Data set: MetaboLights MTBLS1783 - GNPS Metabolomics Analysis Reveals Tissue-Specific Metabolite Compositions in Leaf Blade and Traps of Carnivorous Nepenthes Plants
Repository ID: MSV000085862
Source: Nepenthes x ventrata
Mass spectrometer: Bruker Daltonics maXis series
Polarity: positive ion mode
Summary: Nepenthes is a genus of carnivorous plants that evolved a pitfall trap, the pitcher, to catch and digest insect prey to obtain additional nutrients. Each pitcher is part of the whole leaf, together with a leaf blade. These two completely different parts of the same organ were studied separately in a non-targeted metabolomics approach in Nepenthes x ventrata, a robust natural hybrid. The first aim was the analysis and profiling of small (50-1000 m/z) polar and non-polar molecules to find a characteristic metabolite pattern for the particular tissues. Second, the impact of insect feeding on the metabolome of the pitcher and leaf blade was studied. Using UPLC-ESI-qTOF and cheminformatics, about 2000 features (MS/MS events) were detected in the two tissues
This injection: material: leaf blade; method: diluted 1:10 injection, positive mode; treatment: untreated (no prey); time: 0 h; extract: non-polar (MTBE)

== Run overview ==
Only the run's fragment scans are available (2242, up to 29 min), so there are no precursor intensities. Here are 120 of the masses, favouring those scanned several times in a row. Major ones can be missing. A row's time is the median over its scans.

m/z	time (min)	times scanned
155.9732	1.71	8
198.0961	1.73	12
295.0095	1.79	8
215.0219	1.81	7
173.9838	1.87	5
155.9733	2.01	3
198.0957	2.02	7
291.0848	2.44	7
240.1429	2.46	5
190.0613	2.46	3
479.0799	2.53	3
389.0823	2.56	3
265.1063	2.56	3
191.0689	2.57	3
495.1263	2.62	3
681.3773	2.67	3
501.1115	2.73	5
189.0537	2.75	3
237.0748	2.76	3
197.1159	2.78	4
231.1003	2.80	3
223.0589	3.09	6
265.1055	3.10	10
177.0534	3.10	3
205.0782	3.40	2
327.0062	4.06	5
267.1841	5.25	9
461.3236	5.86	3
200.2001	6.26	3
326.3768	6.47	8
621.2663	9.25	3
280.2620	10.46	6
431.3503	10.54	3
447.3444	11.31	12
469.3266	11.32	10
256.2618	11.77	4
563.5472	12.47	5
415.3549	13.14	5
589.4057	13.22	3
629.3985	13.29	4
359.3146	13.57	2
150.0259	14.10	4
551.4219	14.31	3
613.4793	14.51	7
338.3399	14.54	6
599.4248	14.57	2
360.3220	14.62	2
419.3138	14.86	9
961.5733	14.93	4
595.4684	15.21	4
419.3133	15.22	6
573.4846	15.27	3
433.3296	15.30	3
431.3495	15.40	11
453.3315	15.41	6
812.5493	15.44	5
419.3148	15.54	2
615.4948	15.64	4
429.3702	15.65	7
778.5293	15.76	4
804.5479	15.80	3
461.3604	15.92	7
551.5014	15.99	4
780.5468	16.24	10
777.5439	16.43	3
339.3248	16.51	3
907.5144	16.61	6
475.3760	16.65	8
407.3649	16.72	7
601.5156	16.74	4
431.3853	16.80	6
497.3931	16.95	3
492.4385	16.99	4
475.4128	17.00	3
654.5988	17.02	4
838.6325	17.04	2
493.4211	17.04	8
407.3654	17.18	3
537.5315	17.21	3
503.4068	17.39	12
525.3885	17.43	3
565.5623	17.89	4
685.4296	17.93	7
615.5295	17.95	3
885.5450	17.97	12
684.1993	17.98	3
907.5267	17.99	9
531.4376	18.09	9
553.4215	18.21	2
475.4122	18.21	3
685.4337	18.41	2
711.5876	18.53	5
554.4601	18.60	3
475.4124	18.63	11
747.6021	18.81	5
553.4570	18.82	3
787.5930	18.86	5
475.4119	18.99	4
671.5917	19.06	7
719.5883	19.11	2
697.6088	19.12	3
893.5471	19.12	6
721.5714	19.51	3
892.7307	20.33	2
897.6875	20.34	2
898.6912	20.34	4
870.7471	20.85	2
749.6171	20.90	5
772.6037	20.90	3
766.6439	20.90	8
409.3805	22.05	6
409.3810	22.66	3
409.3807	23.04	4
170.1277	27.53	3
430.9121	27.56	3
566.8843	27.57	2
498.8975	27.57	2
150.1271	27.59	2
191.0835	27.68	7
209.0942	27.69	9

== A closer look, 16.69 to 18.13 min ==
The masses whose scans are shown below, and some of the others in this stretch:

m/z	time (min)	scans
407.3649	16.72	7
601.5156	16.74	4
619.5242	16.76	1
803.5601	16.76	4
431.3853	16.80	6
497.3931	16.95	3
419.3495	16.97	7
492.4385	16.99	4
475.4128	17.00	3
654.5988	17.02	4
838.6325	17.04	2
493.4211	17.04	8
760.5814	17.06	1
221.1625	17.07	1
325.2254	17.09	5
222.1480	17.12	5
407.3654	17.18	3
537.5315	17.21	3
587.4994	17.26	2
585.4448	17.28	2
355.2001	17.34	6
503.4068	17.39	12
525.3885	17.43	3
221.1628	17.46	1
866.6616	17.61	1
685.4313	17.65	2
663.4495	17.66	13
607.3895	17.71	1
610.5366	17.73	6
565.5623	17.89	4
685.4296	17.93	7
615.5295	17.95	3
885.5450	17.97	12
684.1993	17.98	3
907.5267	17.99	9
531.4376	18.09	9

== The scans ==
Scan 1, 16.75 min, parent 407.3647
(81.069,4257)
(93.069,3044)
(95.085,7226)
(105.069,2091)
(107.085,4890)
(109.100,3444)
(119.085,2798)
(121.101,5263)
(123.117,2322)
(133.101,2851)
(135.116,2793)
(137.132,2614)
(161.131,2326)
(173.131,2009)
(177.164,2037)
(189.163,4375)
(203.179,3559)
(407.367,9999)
The ion is C30H47+.
Peak formulas, by exact mass:
- 407.367 = C30H47+ precursor
- 203.179 = C15H23+
- 189.163 = C14H21+
- 177.164 = C13H21+
- 137.132 = C10H17+
- 135.116 = C10H15+
- 133.101 = C10H13+
- 123.117 = C9H15+
- 121.101 = C9H13+
- 119.085 = C9H11+
- 107.085 = C8H11+
- 105.069 = C8H9+
- 95.085 = C7H11+
- 93.069 = C7H9+
- 81.069 = C6H9+

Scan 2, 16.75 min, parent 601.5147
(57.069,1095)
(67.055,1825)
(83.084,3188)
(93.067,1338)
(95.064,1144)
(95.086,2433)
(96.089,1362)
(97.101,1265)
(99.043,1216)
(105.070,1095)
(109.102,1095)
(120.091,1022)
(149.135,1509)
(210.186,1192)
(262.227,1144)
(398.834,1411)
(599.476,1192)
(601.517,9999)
Ion formula probably C39H69O4+. This scan alone may not settle the call.

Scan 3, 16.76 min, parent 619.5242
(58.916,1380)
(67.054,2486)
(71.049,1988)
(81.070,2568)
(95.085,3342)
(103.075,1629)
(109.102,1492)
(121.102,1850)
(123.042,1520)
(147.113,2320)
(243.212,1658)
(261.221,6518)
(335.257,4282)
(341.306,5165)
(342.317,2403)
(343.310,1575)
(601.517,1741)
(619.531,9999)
Ion formula probably C39H71O5+.
Peak formulas, by exact mass:
- 619.531 = C39H71O5+ precursor
- 601.517 = C39H69O4+ (H2O lost)
- 341.306 = C21H41O3+
- 335.257 = C21H35O3+
- 261.221 = C18H29O+
- 121.102 = C9H13+
- 109.102 = C8H13+
- 103.075 = C5H11O2+
- 95.085 = C7H11+
- 81.070 = C6H9+
- 71.049 = C4H7O+
- 67.054 = C5H7+

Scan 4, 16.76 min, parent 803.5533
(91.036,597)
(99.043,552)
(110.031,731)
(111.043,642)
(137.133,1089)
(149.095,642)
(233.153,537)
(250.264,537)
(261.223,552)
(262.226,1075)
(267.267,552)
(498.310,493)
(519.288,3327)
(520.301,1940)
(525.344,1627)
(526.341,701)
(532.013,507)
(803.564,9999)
By mass alone: 137.133 C10H17+. No confident formula. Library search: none.

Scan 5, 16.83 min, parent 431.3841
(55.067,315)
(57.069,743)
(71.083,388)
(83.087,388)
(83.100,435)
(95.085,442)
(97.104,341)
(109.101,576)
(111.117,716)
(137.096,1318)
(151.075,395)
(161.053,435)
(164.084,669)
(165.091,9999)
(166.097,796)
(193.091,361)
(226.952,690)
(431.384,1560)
Ion formula probably C29H51O2+.
Peak formulas, by exact mass:
- 165.091 = C10H13O2+
- 137.096 = C9H13O+
- 111.117 = C8H15+
- 109.101 = C8H13+
- 95.085 = C7H11+
- 57.069 = C4H9+

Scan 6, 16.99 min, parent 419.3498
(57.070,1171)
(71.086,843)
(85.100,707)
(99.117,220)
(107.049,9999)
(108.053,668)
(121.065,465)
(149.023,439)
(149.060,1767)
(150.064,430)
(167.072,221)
The ion is C27H47O3+.
Peak formulas, by exact mass:
- 149.060 = C9H9O2+
- 121.065 = C8H9O+
- 107.049 = C7H7O+
- 85.100 = C6H13+
- 71.086 = C5H11+
- 57.070 = C4H9+

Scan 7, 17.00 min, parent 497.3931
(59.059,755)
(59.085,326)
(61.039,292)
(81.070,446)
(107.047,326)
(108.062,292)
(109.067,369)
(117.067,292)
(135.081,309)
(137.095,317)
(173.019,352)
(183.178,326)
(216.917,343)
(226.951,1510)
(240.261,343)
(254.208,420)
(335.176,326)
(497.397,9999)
The ion is C31H54NaO3+. This ion alone may not settle the call.

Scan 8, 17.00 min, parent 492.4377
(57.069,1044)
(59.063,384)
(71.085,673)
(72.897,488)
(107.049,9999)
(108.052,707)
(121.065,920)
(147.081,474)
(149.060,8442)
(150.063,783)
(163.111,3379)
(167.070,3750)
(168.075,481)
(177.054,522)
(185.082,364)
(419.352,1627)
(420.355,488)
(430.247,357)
Tentatively octadecyl 3-(3-tert-butyl-4-hydroxyphenyl)propanoate, CCCCCCCCCCCCCCCCCCOC(=O)CCc1ccc(O)c(C(C)(C)C)c1 or a related isomer (C31H54O3, [M+NH4]+).
Peak formulas, by exact mass:
- 419.352 = C27H47O3+ (C4H11N lost)
- 167.070 = C9H11O3+
- 163.111 = C11H15O+
- 149.060 = C9H9O2+
- 147.081 = C10H11O+
- 121.065 = C8H9O+
- 107.049 = C7H7O+
- 71.085 = C5H11+

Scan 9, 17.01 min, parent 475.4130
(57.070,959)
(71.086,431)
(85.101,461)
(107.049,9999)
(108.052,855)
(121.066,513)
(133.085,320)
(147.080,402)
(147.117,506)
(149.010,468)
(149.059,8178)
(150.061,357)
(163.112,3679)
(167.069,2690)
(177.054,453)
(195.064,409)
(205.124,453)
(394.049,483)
Comes out with scan 8, and the two masses fit one molecule, C31H54O3, as [M+NH4]+ there and [M+H]+ here. Tentatively octadecyl 3-(3-tert-butyl-4-hydroxyphenyl)propanoate, CCCCCCCCCCCCCCCCCCOC(=O)CCc1ccc(O)c(C(C)(C)C)c1 or a related isomer (C31H54O3, [M+H]+). Class: Fatty Acyls.
Peak formulas, by exact mass:
- 163.112 = C11H15O+
- 149.059 = C9H9O2+
- 147.117 = C11H15+
- 147.080 = C10H11O+
- 121.066 = C8H9O+
- 107.049 = C7H7O+
- 85.101 = C6H13+
- 71.086 = C5H11+
- 57.070 = C4H9+
Chance of each structure for C31H54O3 [M+H]+:
- octadecyl 3-(3-tert-butyl-4-hydroxyphenyl)propanoate, CCCCCCCCCCCCCCCCCCOC(=O)CCc1ccc(O)c(C(C)(C)C)c1: 40%
- tetradecyl 3-(3,5-ditert-butyl-4-hydroxyphenyl)propanoate, CCCCCCCCCCCCCCOC(=O)CCc1cc(C(C)(C)C)c(O)c(C(C)(C)C)c1: 4%
- something else: 56%

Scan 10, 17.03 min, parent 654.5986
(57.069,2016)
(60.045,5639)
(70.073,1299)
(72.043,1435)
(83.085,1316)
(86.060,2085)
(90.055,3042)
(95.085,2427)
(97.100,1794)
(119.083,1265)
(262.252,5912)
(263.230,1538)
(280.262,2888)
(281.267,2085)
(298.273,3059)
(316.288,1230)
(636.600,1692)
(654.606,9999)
Ion formula probably C40H80NO5+.
Peak formulas, by exact mass:
- 654.606 = C40H80NO5+ precursor
- 298.273 = C18H36NO2+
- 262.252 = C18H32N+
- 95.085 = C7H11+
- 83.085 = C6H11+
- 57.069 = C4H9+

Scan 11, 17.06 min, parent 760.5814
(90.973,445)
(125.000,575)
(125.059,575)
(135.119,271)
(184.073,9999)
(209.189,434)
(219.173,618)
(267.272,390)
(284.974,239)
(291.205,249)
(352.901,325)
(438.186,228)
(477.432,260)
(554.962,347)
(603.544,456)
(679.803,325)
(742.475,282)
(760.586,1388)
Level 3: PC 34:1 | C42H82NO8P | [M+H]+.
Peak formulas, by exact mass:
- 760.586 = C42H83NO8P+ precursor
- 219.173 = C15H23O+
- 209.189 = C14H25O+
- 184.073 = C5H15NO4P+
- 125.059 = C7H9O2+
- 125.000 = C2H6O4P+

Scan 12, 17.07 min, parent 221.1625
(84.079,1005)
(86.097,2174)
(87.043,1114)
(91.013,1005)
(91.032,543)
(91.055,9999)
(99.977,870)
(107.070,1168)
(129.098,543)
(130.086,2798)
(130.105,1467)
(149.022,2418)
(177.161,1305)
Ion formula probably C13H21N2O+. The call may need more than this one scan. Some main peaks are unassigned, so the spectrum may be mixed.

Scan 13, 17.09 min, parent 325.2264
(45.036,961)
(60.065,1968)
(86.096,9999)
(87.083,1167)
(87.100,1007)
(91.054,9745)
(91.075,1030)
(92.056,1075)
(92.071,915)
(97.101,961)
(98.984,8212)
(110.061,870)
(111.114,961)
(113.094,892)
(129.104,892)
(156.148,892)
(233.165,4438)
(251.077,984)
[M]+ of C21H29N2O, probably Denatonium, CC[N+](CC)(CC(=O)Nc1c(C)cccc1C)Cc1ccccc1.
Peak formulas, by exact mass:
- 233.165 = C14H21N2O+ (C7H8 lost)
- 110.061 = C6H8NO+
- 97.101 = C7H13+
- 91.054 = C7H7+ benzyl/tropylium
- 86.096 = C5H12N+
Chance of each structure for C21H29N2O [M]+:
- Denatonium, CC[N+](CC)(CC(=O)Nc1c(C)cccc1C)Cc1ccccc1: 86%
- something else: 14%

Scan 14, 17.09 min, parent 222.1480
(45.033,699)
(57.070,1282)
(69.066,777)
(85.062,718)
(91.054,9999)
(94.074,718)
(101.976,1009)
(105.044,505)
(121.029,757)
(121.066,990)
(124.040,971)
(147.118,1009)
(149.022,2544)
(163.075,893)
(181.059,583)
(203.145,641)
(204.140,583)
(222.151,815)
Ion formula probably C13H20NO2+.
Peak formulas, by exact mass:
- 222.151 = C13H20NO2+ precursor
- 163.075 = C10H11O2+ (C3H9N lost)
- 147.118 = C11H15+ (C2H5NO2 lost)
- 124.040 = C6H6NO2+ (C7H14 lost)
- 121.029 = C7H5O2+
- 91.054 = C7H7+
- 57.070 = C4H9+
- 45.033 = C2H5O+

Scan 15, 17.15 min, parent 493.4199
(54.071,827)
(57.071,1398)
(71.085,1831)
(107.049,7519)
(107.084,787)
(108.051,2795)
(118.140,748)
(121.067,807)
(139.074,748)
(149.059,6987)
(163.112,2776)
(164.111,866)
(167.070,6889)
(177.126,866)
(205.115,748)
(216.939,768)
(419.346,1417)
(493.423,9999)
Ion formula probably C31H57O4+. This ion alone may not settle the call.
Peak formulas, by exact mass:
- 493.423 = C31H57O4+ precursor
- 167.070 = C9H11O3+
- 163.112 = C11H15O+
- 149.059 = C9H9O2+
- 107.084 = C8H11+
- 107.049 = C7H7O+
- 71.085 = C5H11+

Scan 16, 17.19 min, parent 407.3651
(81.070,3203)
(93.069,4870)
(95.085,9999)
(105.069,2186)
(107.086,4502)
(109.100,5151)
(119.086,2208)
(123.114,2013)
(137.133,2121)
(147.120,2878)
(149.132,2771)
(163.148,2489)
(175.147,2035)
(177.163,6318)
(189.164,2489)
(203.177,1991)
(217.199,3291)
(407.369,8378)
The ion is C30H47+.
Peak formulas, by exact mass:
- 407.369 = C30H47+ precursor
- 189.164 = C14H21+
- 177.163 = C13H21+
- 175.147 = C13H19+
- 163.148 = C12H19+
- 149.132 = C11H17+
- 137.133 = C10H17+
- 119.086 = C9H11+
- 109.100 = C8H13+
- 107.086 = C8H11+
- 105.069 = C8H9+
- 95.085 = C7H11+
- 93.069 = C7H9+
- 81.070 = C6H9+

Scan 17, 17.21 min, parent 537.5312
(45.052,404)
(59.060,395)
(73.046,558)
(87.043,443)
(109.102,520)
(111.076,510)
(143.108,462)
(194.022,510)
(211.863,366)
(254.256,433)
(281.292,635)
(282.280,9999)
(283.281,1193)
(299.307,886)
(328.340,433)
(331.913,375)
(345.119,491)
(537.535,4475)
Tentatively N-[2-(hexadecanoylamino)ethyl]hexadecanamide, CCCCCCCCCCCCCCCC(=O)NCCNC(=O)CCCCCCCCCCCCCCC or a related isomer (C34H68N2O2, [M+H]+).
Peak formulas, by exact mass:
- 537.535 = C34H69N2O2+ precursor
- 282.280 = C18H36NO+
- 109.102 = C8H13+

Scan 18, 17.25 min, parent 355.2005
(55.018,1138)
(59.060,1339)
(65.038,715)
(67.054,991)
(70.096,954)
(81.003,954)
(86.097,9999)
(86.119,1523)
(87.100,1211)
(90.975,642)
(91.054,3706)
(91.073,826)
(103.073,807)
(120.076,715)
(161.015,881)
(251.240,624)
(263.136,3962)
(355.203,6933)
The ion is C21H27N2O3+. This scan alone may not settle the call.
Peak formulas, by exact mass:
- 355.203 = C21H27N2O3+ precursor
- 91.054 = C7H7+
- 86.097 = C5H12N+
- 67.054 = C5H7+
- 65.038 = C5H5+
- 59.060 = C2H7N2+
- 55.018 = C3H3O+

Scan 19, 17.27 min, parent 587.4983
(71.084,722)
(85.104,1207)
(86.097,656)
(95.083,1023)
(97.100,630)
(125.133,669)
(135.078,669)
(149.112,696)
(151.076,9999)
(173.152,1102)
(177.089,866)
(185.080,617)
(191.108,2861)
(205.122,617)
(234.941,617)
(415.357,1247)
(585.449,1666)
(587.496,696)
Ion formula probably C38H67O4+.
Peak formulas, by exact mass:
- 587.496 = C38H67O4+ precursor
- 415.357 = C28H47O2+
- 205.122 = C13H17O2+
- 185.080 = C9H13O4+
- 151.076 = C9H11O2+
- 125.133 = C9H17+

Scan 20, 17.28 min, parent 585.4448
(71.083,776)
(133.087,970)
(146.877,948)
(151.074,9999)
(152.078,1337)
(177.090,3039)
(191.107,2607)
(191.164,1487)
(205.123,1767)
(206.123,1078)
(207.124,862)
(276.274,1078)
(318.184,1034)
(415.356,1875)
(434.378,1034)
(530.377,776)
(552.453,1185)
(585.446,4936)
No confident formula. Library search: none.

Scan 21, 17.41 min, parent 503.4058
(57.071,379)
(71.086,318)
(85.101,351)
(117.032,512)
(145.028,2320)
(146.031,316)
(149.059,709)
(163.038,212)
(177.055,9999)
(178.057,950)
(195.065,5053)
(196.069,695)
The ion is C32H55O4+.
Peak formulas, by exact mass:
- 195.065 = C10H11O4+
- 177.055 = C10H9O3+
- 149.059 = C9H9O2+
- 145.028 = C9H5O2+

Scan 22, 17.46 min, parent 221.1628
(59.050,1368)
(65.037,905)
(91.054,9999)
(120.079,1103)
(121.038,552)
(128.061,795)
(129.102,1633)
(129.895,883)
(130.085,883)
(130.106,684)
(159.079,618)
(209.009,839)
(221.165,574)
Ion formula probably C13H21N2O+. This scan alone may not settle the call.
Peak formulas, by exact mass:
- 221.165 = C13H21N2O+ precursor
- 129.102 = C6H13N2O+ (C7H8 lost)
- 91.054 = C7H7+

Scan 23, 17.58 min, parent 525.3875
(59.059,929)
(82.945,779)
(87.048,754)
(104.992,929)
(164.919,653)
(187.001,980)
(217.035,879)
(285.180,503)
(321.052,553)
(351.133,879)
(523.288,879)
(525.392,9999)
The ion is C32H54NaO4+. This ion alone may not settle the call.

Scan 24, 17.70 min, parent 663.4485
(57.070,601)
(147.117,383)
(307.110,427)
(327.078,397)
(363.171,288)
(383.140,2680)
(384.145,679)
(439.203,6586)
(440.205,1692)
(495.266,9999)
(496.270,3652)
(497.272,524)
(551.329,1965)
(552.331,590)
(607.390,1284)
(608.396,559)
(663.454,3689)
[M+H]+ of Tris(2,4-di-tert-butylphenyl)phosphate (C42H63O4P); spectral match. CC(C)(C)c1ccc(OP(=O)(Oc2ccc(C(C)(C)C)cc2C(C)(C)C)Oc2ccc(C(C)(C)C)cc2C(C)(C)C)c(C(C)(C)C)c1.
Peak formulas, by exact mass:
- 663.454 = C42H64O4P+ precursor
- 607.390 = C38H56O4P+ (C4H8 lost)
- 551.329 = C34H48O4P+
- 495.266 = C30H40O4P+
- 439.203 = C26H32O4P+
- 383.140 = C22H24O4P+
- 327.078 = C18H16O4P+

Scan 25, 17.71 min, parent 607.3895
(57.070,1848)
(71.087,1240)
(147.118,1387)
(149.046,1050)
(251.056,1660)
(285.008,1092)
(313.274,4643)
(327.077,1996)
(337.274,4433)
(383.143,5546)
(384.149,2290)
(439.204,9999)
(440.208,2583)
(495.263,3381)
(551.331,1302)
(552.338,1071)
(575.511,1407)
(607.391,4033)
Ion formula probably C38H56O4P+. This scan alone may not settle the call.

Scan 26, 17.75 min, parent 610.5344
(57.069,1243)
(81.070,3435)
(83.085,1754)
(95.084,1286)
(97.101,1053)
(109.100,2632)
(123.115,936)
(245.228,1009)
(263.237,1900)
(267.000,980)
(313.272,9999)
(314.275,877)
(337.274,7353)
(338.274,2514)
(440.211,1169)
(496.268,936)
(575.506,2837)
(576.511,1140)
Fragments are those of a diacylglycerol. Mass fits DG 16:0_18:2, C37H68O5, as [M+NH4]+.
Peak formulas, by exact mass:
- 575.506 = C37H67O4+ (H2O + NH3 lost)
- 337.274 = C21H37O3+
- 263.237 = C18H31O+
- 109.100 = C8H13+
- 97.101 = C7H13+
- 83.085 = C6H11+
- 81.070 = C6H9+
- 57.069 = C4H9+

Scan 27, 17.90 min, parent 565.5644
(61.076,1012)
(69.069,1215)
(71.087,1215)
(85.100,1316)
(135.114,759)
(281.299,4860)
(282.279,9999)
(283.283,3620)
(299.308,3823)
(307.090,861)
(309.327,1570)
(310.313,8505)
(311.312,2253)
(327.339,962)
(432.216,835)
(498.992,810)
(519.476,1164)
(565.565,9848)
The ion is C36H73N2O2+. This scan alone may not settle the call.

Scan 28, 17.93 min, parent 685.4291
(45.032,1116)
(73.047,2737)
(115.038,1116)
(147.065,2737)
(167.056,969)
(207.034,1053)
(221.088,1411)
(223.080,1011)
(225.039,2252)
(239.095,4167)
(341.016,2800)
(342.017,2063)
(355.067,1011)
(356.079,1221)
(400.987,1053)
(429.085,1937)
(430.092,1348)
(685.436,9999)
Ion formula probably C42H63NaO4P+. This ion alone may not settle the call.

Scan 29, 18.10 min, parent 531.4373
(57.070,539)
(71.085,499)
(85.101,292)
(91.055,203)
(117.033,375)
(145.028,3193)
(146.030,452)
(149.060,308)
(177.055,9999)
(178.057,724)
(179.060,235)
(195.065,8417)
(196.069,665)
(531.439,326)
The ion is C34H59O4+.
Peak formulas, by exact mass:
- 531.439 = C34H59O4+ precursor
- 195.065 = C10H11O4+
- 177.055 = C10H9O3+
- 145.028 = C9H5O2+
- 71.085 = C5H11+
- 57.070 = C4H9+

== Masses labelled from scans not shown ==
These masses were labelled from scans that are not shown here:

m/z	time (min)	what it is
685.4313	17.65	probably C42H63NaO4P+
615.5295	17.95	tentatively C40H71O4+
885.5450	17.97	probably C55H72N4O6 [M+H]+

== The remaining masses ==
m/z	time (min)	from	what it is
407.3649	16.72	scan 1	C30H47+
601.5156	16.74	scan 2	tentatively C39H69O4+
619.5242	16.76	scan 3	tentatively C39H71O5+
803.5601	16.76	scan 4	unknown
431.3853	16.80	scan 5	tentatively C29H51O2+
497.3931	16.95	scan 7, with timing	probably [M+Na]+ of the molecule that gives 475.4128 (C31H54O3), usually a lab contaminant
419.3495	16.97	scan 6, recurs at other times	C27H47O3+ (perhaps background, or a peak's tail)
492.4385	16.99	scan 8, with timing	probably [M+NH4]+ of the molecule that gives 475.4128 (C31H54O3), usually a lab contaminant
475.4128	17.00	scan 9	tentatively octadecyl 3-(3-tert-butyl-4-hydroxyphenyl)propanoate or an isomer, C31H54O3 [M+H]+, usually a lab contaminant
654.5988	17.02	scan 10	tentatively C40H80NO5+
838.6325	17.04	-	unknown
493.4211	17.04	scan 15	tentatively C31H57O4+
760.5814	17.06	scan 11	PC 34:1, C42H82NO8P [M+H]+
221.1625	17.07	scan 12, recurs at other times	tentatively C13H21N2O+ (the spectrum may be mixed) (perhaps background, or a peak's tail)
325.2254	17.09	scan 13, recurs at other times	likely Denatonium, C21H29N2O [M]+, usually a lab contaminant (perhaps background, or a peak's tail)
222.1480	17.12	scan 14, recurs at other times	tentatively C13H20NO2+ (perhaps background, or a peak's tail)
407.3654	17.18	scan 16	C30H47+
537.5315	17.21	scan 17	tentatively N-[2-(hexadecanoylamino)ethyl]hexadecanamide or an isomer, C34H68N2O2 [M+H]+, usually a lab contaminant
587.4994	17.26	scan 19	tentatively C38H67O4+
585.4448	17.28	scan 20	unknown
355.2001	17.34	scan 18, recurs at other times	probably C21H27N2O3+ (perhaps background, or a peak's tail)
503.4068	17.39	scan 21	C32H55O4+
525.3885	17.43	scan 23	probably C32H54NaO4+
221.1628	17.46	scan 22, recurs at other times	tentatively C13H21N2O+ (perhaps background, or a peak's tail)
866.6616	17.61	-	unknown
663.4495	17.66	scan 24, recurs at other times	putatively Tris(2,4-di-tert-butylphenyl)phosphate, C42H63O4P [M+H]+, usually a lab contaminant (perhaps background, or a peak's tail)
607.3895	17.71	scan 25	tentatively C38H56O4P+
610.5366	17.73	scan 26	DG 16:0_18:2, C37H68O5 [M+NH4]+
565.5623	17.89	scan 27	probably C36H73N2O2+
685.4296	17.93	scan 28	tentatively C42H63NaO4P+
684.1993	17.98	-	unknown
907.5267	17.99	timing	probably [M+Na]+ of the molecule that gives 885.5450 (C55H72N4O6)
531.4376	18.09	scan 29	C34H59O4+

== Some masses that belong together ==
- At 17.00 min, 3 masses probably come from one molecule, tentatively octadecyl 3-(3-tert-butyl-4-hydroxyphenyl)propanoate or an isomer (C31H54O3), usually a lab contaminant: 475.4128 [M+H]+, 497.3931 [M+Na]+ and 492.4385 [M+NH4]+.
- At 17.97 min, 2 masses probably come from one molecule, C55H72N4O6: 885.5450 [M+H]+ and 907.5267 [M+Na]+.